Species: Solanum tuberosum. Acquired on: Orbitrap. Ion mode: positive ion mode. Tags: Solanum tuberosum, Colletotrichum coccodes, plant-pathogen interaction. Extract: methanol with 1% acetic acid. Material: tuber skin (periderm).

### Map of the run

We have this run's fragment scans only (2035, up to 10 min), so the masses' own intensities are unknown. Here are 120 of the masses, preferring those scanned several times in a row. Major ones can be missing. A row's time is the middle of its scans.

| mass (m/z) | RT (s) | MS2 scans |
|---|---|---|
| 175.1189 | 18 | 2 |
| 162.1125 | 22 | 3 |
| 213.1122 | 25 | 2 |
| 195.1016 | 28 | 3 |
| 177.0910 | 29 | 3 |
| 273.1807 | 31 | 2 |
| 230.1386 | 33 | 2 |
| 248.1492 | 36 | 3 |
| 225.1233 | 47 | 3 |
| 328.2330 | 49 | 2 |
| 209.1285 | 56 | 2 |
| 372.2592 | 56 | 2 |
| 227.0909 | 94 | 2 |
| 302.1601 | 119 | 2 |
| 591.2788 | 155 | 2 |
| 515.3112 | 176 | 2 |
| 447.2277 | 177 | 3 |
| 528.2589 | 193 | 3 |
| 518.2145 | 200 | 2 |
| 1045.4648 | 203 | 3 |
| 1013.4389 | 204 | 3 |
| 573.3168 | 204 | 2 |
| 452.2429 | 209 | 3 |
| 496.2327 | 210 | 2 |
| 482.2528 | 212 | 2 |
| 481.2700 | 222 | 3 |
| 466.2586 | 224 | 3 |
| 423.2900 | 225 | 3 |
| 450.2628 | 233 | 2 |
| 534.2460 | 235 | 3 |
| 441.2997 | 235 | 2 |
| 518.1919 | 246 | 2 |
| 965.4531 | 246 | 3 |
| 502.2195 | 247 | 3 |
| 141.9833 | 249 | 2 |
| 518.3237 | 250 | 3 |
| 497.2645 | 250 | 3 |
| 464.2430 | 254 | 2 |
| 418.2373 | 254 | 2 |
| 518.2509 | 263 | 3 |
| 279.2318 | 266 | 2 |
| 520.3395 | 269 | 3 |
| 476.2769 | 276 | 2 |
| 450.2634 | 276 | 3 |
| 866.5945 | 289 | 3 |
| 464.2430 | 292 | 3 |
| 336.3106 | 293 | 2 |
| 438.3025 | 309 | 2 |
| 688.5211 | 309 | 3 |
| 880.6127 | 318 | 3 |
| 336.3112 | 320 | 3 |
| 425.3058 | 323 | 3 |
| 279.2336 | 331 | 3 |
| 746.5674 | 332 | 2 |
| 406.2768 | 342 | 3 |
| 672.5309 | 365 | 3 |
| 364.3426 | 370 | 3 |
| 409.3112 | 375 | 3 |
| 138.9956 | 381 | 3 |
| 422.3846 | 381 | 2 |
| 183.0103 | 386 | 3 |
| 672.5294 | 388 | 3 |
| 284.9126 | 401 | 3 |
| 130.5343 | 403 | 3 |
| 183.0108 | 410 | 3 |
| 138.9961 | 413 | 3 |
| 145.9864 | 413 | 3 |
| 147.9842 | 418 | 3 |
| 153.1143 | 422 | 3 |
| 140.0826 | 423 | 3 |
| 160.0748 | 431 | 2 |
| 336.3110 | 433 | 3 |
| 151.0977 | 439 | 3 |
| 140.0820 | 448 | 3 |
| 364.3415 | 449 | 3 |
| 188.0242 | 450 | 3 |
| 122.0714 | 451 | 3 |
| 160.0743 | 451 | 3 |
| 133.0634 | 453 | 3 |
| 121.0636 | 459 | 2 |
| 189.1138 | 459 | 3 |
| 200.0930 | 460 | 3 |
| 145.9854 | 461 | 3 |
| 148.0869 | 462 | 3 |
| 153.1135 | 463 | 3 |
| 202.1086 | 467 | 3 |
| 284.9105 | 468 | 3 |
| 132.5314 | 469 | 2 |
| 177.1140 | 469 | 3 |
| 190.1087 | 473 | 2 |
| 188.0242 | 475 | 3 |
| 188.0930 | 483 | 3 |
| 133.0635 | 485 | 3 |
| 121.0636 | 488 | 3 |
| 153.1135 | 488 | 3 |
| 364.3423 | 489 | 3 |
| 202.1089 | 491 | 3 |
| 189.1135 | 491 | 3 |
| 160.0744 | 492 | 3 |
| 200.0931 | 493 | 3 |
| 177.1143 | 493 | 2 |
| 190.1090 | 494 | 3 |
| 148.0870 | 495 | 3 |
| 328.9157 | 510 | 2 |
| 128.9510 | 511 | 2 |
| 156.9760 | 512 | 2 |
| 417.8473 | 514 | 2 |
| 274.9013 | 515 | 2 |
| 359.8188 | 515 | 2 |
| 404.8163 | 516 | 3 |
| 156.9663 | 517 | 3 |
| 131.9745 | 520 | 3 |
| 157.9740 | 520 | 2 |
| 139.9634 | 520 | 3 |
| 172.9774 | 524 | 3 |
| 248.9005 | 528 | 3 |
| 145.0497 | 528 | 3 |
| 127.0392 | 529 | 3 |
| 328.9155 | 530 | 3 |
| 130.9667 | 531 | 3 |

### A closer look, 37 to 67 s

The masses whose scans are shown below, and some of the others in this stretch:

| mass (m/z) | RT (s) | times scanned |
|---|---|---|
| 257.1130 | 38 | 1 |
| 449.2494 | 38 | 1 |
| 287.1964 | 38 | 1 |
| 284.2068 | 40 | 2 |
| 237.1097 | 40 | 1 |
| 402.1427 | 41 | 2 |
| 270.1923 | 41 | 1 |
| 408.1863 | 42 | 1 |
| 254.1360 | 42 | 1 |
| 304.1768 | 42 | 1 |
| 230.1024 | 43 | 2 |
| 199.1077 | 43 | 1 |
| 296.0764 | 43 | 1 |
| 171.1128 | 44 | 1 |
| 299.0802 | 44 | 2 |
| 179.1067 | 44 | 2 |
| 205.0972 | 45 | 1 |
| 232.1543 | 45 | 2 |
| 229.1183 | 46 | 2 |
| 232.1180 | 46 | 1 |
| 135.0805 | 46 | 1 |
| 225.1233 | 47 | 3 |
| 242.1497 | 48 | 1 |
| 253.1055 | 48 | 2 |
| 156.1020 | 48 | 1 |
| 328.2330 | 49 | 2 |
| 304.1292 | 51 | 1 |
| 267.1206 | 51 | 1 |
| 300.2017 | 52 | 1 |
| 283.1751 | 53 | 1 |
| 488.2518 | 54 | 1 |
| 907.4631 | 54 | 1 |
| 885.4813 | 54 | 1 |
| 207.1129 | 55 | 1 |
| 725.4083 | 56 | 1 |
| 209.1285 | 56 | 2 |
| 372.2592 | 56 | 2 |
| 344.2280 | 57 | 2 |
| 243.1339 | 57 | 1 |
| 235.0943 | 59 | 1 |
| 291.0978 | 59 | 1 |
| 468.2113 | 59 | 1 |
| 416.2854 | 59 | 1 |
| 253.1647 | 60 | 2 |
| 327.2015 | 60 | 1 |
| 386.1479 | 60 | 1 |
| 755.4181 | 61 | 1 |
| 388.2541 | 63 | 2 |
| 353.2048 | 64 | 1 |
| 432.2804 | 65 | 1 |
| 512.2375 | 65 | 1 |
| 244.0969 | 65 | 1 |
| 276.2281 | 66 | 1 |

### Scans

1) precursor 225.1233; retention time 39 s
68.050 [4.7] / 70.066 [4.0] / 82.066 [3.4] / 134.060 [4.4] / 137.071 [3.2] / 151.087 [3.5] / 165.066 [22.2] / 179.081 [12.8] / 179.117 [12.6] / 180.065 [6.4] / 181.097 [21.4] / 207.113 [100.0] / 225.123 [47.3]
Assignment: Composition C11H17N2O3+; not identified further. Confidence 1.00.
Peaks:
68.050 C4H6N+
70.066 C4H8N+
134.060 C8H8NO+ (loss of C3H9NO2)
165.066 C8H9N2O2+ (loss of C3H8O)
179.117 C10H15N2O+ (loss of CH2O2)
180.065 C9H10NO3+ (loss of C2H7N)
181.097 C9H13N2O2+ (loss of C2H4O)
207.113 C11H15N2O2+ (loss of H2O)
225.123 C11H17N2O3+ (precursor)

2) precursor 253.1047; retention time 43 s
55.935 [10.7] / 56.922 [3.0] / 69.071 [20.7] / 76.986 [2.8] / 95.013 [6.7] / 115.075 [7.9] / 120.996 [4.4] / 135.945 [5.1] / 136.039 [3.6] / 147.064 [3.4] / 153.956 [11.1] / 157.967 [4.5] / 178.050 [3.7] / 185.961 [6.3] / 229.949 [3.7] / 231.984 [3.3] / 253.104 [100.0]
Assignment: Composition C11H18NaO5+; not identified further. This ion alone may not settle the call.

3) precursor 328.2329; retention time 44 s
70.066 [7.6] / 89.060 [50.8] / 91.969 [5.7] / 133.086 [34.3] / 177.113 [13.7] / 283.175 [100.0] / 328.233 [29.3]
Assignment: Tentatively CCOCCOCCOCCOCCOCCOCCO (C14H30O7, [M+NH4]+). Confidence 0.62. Class: Organooxygen compounds.
Structure candidates for C14H30O7 [M+NH4]+, most likely first:
CCOCCOCCOCCOCCOCCOCCO: 0.62
something else: 0.38
Peaks:
89.060 C4H9O2+
133.086 C6H13O3+
177.113 C8H17O4+
283.175 C12H27O7+ (loss of C2H7N)
328.233 C14H34NO7+ (precursor)

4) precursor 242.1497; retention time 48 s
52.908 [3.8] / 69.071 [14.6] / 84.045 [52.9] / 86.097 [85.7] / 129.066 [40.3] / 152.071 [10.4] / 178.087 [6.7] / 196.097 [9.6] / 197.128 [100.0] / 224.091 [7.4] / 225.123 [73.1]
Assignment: Tentatively CC(C)CC1NC(=O)C(CCC(N)=O)NC1=O or a related isomer (C11H19N3O3, [M+H]+). Confidence 0.63. Class: Carboxylic acids and derivatives.
Peaks:
69.071 C5H9+
84.045 C4H6NO+
86.097 C5H12N+
129.066 C5H9N2O2+
152.071 C8H10NO2+ (loss of C3H10N2O)
178.087 C10H12NO2+
196.097 C10H14NO3+ (loss of CH6N2)
197.128 C10H17N2O2+ (loss of CH3NO)

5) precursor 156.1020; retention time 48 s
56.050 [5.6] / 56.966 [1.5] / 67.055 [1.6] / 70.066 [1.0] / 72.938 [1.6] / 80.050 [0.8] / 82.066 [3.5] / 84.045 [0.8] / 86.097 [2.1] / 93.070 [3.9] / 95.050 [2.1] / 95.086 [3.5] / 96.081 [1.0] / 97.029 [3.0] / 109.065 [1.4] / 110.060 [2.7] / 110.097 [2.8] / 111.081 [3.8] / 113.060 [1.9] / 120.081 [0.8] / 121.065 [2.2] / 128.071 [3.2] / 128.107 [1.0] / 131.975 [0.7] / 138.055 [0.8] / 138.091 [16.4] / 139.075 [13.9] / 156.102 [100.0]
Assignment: Ion C8H14NO2+, likely [M+H]+ of C8H13NO2; structure open. Confidence 0.72.
Peaks:
56.050 C3H6N+
67.055 C5H7+ (loss of C3H7NO2)
70.066 C4H8N+ (loss of C4H6O2)
80.050 C5H6N+ (loss of C3H8O2)
82.066 C5H8N+ (loss of C3H6O2)
84.045 C4H6NO+ (loss of C4H8O)
86.097 C5H12N+ (loss of C3H2O2)
93.070 C7H9+ (loss of CH5NO2)
95.050 C6H7O+ (loss of C2H7NO)
95.086 C7H11+ (loss of CH3NO2)
96.081 C6H10N+ (loss of C2H4O2)
97.029 C5H5O2+ (loss of C3H9N)
109.065 C7H9O+ (loss of CH5NO)
110.060 C6H8NO+ (loss of C2H6O)
110.097 C7H12N+ (loss of CH2O2)
111.081 C7H11O+ (loss of CH3NO)
113.060 C6H9O2+ (loss of C2H5N)
120.081 C8H10N+ (loss of 2 H2O)
121.065 C8H9O+ (loss of H2O + NH3)
128.071 C6H10NO2+ (loss of C2H4)
128.107 C7H14NO+ (loss of CO)
138.091 C8H12NO+ (loss of H2O)
139.075 C8H11O2+ (loss of NH3)
156.102 C8H14NO2+ (precursor)

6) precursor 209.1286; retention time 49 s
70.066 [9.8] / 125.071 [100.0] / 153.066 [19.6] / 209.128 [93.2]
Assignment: Composition C11H17N2O2+; not identified further. Confidence 0.97.
Peaks:
70.066 C4H8N+
125.071 C6H9N2O+ (loss of C5H8O)
153.066 C7H9N2O2+ (loss of C4H8)
209.128 C11H17N2O2+ (precursor)

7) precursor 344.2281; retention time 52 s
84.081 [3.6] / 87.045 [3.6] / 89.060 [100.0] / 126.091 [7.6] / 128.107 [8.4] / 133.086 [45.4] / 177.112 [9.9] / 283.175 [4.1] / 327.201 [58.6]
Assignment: Best structure, with high confidence: heptaethylene glycol, OCCOCCOCCOCCOCCOCCOCCO (C14H30O8, [M+NH4]+). Confidence 0.95. Class: Organooxygen compounds.
Structure candidates for C14H30O8 [M+NH4]+, most likely first:
heptaethylene glycol, OCCOCCOCCOCCOCCOCCOCCO: 0.95
something else: 0.05
Peaks:
89.060 C4H9O2+
133.086 C6H13O3+
177.112 C8H17O4+
283.175 C12H27O7+ (loss of C2H7NO)
327.201 C14H31O8+ (loss of NH3)

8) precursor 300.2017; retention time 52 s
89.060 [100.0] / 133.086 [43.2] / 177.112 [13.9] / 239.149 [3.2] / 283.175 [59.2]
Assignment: Best structure, with high confidence: Hexaethylene glycol, OCCOCCOCCOCCOCCOCCO (C12H26O7, [M+NH4]+). Confidence 0.95. Class: Organooxygen compounds.
Structure candidates for C12H26O7 [M+NH4]+, most likely first:
Hexaethylene glycol, OCCOCCOCCOCCOCCOCCO: 0.95
something else: 0.05
Peaks:
89.060 C4H9O2+
133.086 C6H13O3+
283.175 C12H27O7+ (loss of NH3)

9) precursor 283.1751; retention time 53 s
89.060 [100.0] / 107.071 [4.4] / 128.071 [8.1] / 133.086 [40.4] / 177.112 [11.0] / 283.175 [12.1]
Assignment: Appears at about the same time as scan 8, and the two masses fit one molecule, C12H26O7, as [M+NH4]+ there and [M+H]+ here. Putatively Hexaethylene glycol (C12H26O7, [M+H]+): OCCOCCOCCOCCOCCOCCO. Class: Organic oxygen compounds > Organooxygen compounds.
Peaks:
89.060 C4H9O2+
133.086 C6H13O3+
177.112 C8H17O4+
283.175 C12H27O7+ (precursor)

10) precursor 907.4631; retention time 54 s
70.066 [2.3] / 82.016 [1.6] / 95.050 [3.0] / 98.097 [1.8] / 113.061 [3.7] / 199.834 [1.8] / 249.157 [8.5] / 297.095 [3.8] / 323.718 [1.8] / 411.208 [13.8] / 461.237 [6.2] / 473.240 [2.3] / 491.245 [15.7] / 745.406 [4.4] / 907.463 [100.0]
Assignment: Small ions: 113.061 C6H9O2+, 98.097 C6H12N+, 95.050 C6H7O+, 70.066 C4H8N+.

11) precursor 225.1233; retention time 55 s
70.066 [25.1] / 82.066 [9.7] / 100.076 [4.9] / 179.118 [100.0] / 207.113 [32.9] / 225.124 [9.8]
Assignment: Comes out with scan 4, and the two masses fit one molecule, C11H19N3O3, as [M+H]+ there and [M+H-NH3]+ here. The ion is then C11H17N2O3+.
Peaks:
70.066 C4H8N+
82.066 C5H8N+
100.076 C5H10NO+
179.118 C10H15N2O+ (loss of CH2O2)
207.113 C11H15N2O2+ (loss of H2O)
225.124 C11H17N2O3+ (precursor)

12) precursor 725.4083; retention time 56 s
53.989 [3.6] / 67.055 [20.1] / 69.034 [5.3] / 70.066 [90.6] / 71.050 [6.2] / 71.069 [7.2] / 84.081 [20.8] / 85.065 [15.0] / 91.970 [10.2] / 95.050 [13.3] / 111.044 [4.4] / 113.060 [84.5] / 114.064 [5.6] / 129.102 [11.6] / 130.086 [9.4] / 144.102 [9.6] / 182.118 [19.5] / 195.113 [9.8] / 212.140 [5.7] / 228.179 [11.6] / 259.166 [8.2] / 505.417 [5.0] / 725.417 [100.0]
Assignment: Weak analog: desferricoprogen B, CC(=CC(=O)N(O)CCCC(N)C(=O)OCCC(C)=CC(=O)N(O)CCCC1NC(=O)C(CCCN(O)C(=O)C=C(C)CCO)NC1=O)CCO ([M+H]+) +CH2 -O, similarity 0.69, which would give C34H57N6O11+. Tentative formulas, best first: C34H57N6O11+ 0.09. Small ions: 130.086 C6H12NO2+, 129.102 C6H13N2O+, 113.060 C6H9O2+, 95.050 C6H7O+, 85.065 C5H9O+, 84.081 C5H10N+, 71.050 C4H7O+, 70.066 C4H8N+, 69.034 C4H5O+, 67.055 C5H7+. Possible markers: 84.081 (lysine or pipecolate immonium), 70.066 (proline immonium).

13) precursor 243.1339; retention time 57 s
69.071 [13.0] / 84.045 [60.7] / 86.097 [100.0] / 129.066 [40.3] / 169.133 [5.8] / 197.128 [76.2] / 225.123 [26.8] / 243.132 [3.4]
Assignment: Ion C11H19N2O4+, likely [M+H]+ of C11H18N2O4; structure open. Confidence 0.84. Class: Carboxylic acids and derivatives.
Structure candidates for C11H18N2O4 [M+H]+, most likely first:
3-(5-butan-2-yl-3,6-dioxopiperazin-2-yl)propanoic acid, CCC(C)C1NC(=O)C(CCC(=O)O)NC1=O: 0.07
PyroglutamylIsoleucine, CCC(C)C(NC(=O)C1CCC(=O)N1)C(=O)O: 0.06
Pyroglutamylleucine, CC(C)CC(NC(=O)C1CCC(=O)N1)C(=O)O: 0.05
something else: 0.82
Peaks:
69.071 C5H9+
84.045 C4H6NO+
86.097 C5H12N+
129.066 C5H9N2O2+
169.133 C9H17N2O+ (loss of C2H2O3)
197.128 C10H17N2O2+ (loss of CH2O2)
225.123 C11H17N2O3+ (loss of H2O)
243.132 C11H19N2O4+ (precursor)

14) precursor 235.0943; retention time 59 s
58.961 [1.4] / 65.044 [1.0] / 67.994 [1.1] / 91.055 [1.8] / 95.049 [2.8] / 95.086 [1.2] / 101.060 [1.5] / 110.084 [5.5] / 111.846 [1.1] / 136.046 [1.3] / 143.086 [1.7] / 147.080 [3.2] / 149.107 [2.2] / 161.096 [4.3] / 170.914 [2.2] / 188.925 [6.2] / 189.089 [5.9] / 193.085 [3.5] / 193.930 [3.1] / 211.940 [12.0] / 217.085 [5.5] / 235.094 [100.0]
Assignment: Tentative composition C11H16NaO4+.

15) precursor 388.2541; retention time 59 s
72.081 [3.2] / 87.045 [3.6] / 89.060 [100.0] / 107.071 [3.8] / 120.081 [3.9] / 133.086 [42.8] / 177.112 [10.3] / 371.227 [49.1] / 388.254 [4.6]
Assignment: Best structure, with high confidence: Octaethylene glycol, OCCOCCOCCOCCOCCOCCOCCOCCO (C16H34O9, [M+NH4]+). Confidence 0.91. Class: Organooxygen compounds.
Structure candidates for C16H34O9 [M+NH4]+, most likely first:
Octaethylene glycol, OCCOCCOCCOCCOCCOCCOCCOCCO: 0.91
something else: 0.09
Peaks:
89.060 C4H9O2+
133.086 C6H13O3+
177.112 C8H17O4+
371.227 C16H35O9+ (loss of NH3)
388.254 C16H38NO9+ (precursor)

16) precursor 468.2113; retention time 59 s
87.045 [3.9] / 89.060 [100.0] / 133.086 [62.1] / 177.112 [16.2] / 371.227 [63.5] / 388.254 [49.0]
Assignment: Tentatively O=S(=O)(O)OCCOCCOCCOCCOCCOCCOCCOCCO (C16H34O12S, [M+NH4]+). Confidence 0.65. Class: Organic sulfuric acids and derivatives.
Structure candidates for C16H34O12S [M+NH4]+, most likely first:
O=S(=O)(O)OCCOCCOCCOCCOCCOCCOCCOCCO: 0.65
something else: 0.35
Peaks:
89.060 C4H9O2+
133.086 C6H13O3+
177.112 C8H17O4+
371.227 C16H35O9+ (loss of H3NO3S)

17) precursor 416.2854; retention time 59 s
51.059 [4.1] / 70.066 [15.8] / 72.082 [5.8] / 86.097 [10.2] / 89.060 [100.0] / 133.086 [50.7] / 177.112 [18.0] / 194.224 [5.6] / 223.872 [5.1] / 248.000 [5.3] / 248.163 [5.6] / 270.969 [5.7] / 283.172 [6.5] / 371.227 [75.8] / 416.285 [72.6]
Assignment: Ion C18H42NO9+, likely [M+NH4]+ of C18H38O9; structure open. Confidence 0.81. Class: Organooxygen compounds.
Structure candidates for C18H38O9 [M+NH4]+, most likely first:
3,6,9,12,15,18,21,24-octaoxahexacosan-1-ol, CCOCCOCCOCCOCCOCCOCCOCCOCCO: 0.41
something else: 0.59
Peaks:
89.060 C4H9O2+
133.086 C6H13O3+
177.112 C8H17O4+
371.227 C16H35O9+ (loss of C2H7N)
416.285 C18H42NO9+ (precursor)

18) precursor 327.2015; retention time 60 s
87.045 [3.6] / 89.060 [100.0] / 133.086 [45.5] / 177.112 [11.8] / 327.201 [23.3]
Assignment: Elutes with scan 7, and the two masses fit one molecule, C14H30O8, as [M+NH4]+ there and [M+H]+ here. Best structure, with high confidence: heptaethylene glycol, OCCOCCOCCOCCOCCOCCOCCO (C14H30O8, [M+H]+). Confidence 0.97. Class: Organooxygen compounds.
Structure candidates for C14H30O8 [M+H]+, most likely first:
heptaethylene glycol, OCCOCCOCCOCCOCCOCCOCCO: 0.97
something else: 0.03
Peaks:
89.060 C4H9O2+
133.086 C6H13O3+
177.112 C8H17O4+
327.201 C14H31O8+ (precursor)

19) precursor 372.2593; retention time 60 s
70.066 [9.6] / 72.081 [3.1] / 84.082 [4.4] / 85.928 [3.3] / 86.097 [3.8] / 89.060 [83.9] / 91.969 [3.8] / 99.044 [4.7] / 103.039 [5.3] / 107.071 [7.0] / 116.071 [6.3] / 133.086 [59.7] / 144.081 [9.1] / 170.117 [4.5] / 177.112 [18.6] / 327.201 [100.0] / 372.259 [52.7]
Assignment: Ion C16H38NO8+, likely [M+NH4]+ of C16H34O8; structure open. Confidence 0.84. Class: Organooxygen compounds.
Peaks:
89.060 C4H9O2+
99.044 C5H7O2+
103.039 C4H7O3+
107.071 C4H11O3+
133.086 C6H13O3+
170.117 C9H16NO2+
177.112 C8H17O4+
327.201 C14H31O8+ (loss of C2H7N)
372.259 C16H38NO8+ (precursor)

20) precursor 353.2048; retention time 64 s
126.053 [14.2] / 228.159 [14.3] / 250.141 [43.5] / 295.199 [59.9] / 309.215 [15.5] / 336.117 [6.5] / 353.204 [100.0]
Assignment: Tentative composition C16H30N2NaO5+. Confidence 0.74.
Peaks:
126.053 C4H9NNaO2+
228.159 C12H22NO3+
250.141 C12H21NNaO3+
295.199 C14H28N2NaO3+ (loss of C2H2O2)
309.215 C15H30N2NaO3+ (loss of CO2)
353.204 C16H30N2NaO5+ (precursor)

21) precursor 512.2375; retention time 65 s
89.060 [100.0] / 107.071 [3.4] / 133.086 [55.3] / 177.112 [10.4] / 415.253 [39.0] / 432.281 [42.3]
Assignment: [M+NH4]+ of C18H38O13S, probably O=S(=O)(O)OCCOCCOCCOCCOCCOCCOCCOCCOCCO. Confidence 0.71. Class: Organic sulfuric acids and derivatives.
Structure candidates for C18H38O13S [M+NH4]+, most likely first:
O=S(=O)(O)OCCOCCOCCOCCOCCOCCOCCOCCOCCO: 0.71
something else: 0.29
Peaks:
89.060 C4H9O2+
133.086 C6H13O3+
177.112 C8H17O4+
415.253 C18H39O10+ (loss of H3NO3S)

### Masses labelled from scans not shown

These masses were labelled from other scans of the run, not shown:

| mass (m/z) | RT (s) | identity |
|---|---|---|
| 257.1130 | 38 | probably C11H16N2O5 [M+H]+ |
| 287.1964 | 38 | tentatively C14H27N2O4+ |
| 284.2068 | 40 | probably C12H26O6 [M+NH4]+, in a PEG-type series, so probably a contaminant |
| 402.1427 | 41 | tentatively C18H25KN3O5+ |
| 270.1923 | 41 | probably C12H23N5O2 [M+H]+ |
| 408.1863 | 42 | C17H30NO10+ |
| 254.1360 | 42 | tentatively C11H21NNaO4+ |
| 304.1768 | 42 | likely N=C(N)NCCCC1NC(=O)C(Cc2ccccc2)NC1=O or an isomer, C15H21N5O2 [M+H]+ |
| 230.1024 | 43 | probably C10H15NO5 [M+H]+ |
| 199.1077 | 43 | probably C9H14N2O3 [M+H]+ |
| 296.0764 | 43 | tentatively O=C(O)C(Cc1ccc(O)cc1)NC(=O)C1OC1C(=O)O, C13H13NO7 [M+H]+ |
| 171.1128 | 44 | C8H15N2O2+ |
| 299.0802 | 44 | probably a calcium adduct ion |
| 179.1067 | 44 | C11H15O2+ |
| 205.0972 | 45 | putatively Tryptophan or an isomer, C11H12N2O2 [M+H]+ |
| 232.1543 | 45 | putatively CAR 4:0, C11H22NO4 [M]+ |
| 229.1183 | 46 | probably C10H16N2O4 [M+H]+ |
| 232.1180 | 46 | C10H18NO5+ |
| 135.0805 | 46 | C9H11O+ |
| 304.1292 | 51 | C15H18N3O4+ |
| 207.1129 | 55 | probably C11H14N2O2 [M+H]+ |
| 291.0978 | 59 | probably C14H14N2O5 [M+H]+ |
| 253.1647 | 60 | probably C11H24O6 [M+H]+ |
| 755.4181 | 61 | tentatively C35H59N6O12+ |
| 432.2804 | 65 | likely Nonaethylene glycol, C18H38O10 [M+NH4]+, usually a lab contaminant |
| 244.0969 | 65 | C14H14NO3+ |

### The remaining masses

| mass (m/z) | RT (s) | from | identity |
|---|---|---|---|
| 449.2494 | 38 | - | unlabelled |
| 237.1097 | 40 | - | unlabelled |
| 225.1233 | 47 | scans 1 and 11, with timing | probably [M+H-NH3]+ of the molecule that gives 242.1497 (tentatively CC(C)CC1NC(=O)C(CCC(N)=O)NC1=O or an isomer) |
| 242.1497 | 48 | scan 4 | tentatively CC(C)CC1NC(=O)C(CCC(N)=O)NC1=O or an isomer, C11H19N3O3 [M+H]+ |
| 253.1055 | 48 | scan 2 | probably C11H18NaO5+ |
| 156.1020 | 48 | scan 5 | probably C8H13NO2 [M+H]+ |
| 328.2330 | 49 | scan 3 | tentatively CCOCCOCCOCCOCCOCCOCCO, C14H30O7 [M+NH4]+, usually a lab contaminant |
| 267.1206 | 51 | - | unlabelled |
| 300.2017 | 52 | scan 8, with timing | probably [M+NH4]+ of the molecule that gives 283.1751 (putatively Hexaethylene glycol), usually a lab contaminant |
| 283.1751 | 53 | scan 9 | putatively Hexaethylene glycol, C12H26O7 [M+H]+, usually a lab contaminant |
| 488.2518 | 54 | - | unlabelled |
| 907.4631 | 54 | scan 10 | unlabelled |
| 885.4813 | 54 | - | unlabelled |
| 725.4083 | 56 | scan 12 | unlabelled |
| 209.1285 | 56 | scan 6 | C11H17N2O2+ |
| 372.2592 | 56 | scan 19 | probably C16H34O8 [M+NH4]+, in a PEG-type series, so probably a contaminant |
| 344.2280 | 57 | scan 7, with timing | probably [M+NH4]+ of the molecule that gives 327.2015 (heptaethylene glycol), usually a lab contaminant |
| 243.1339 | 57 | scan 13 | probably C11H18N2O4 [M+H]+ |
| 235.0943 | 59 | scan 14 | tentatively C11H16NaO4+ |
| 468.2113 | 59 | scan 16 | tentatively O=S(=O)(O)OCCOCCOCCOCCOCCOCCOCCOCCO, C16H34O12S [M+NH4]+, usually a lab contaminant |
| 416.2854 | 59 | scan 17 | probably C18H38O9 [M+NH4]+, in a PEG-type series, so probably a contaminant |
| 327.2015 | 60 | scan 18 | heptaethylene glycol, C14H30O8 [M+H]+, usually a lab contaminant |
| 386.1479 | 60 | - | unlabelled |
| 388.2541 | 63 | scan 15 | Octaethylene glycol, C16H34O9 [M+NH4]+, usually a lab contaminant |
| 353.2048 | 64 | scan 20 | tentatively C16H30N2NaO5+ |
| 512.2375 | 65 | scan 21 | likely O=S(=O)(O)OCCOCCOCCOCCOCCOCCOCCOCCOCCO, C18H38O13S [M+NH4]+, usually a lab contaminant |
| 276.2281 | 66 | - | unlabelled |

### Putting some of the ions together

- At 48 s, 2 masses probably come from one molecule, tentatively CC(C)CC1NC(=O)C(CCC(N)=O)NC1=O or an isomer (C11H19N3O3): 242.1497 [M+H]+ and 225.1233 [M+H-NH3]+.
- At 53 s, 2 masses probably come from one molecule, putatively Hexaethylene glycol (C12H26O7), usually a lab contaminant: 283.1751 [M+H]+ and 300.2017 [M+NH4]+.
- At 60 s, 2 masses probably come from one molecule, heptaethylene glycol (C14H30O8), usually a lab contaminant: 327.2015 [M+H]+ and 344.2280 [M+NH4]+.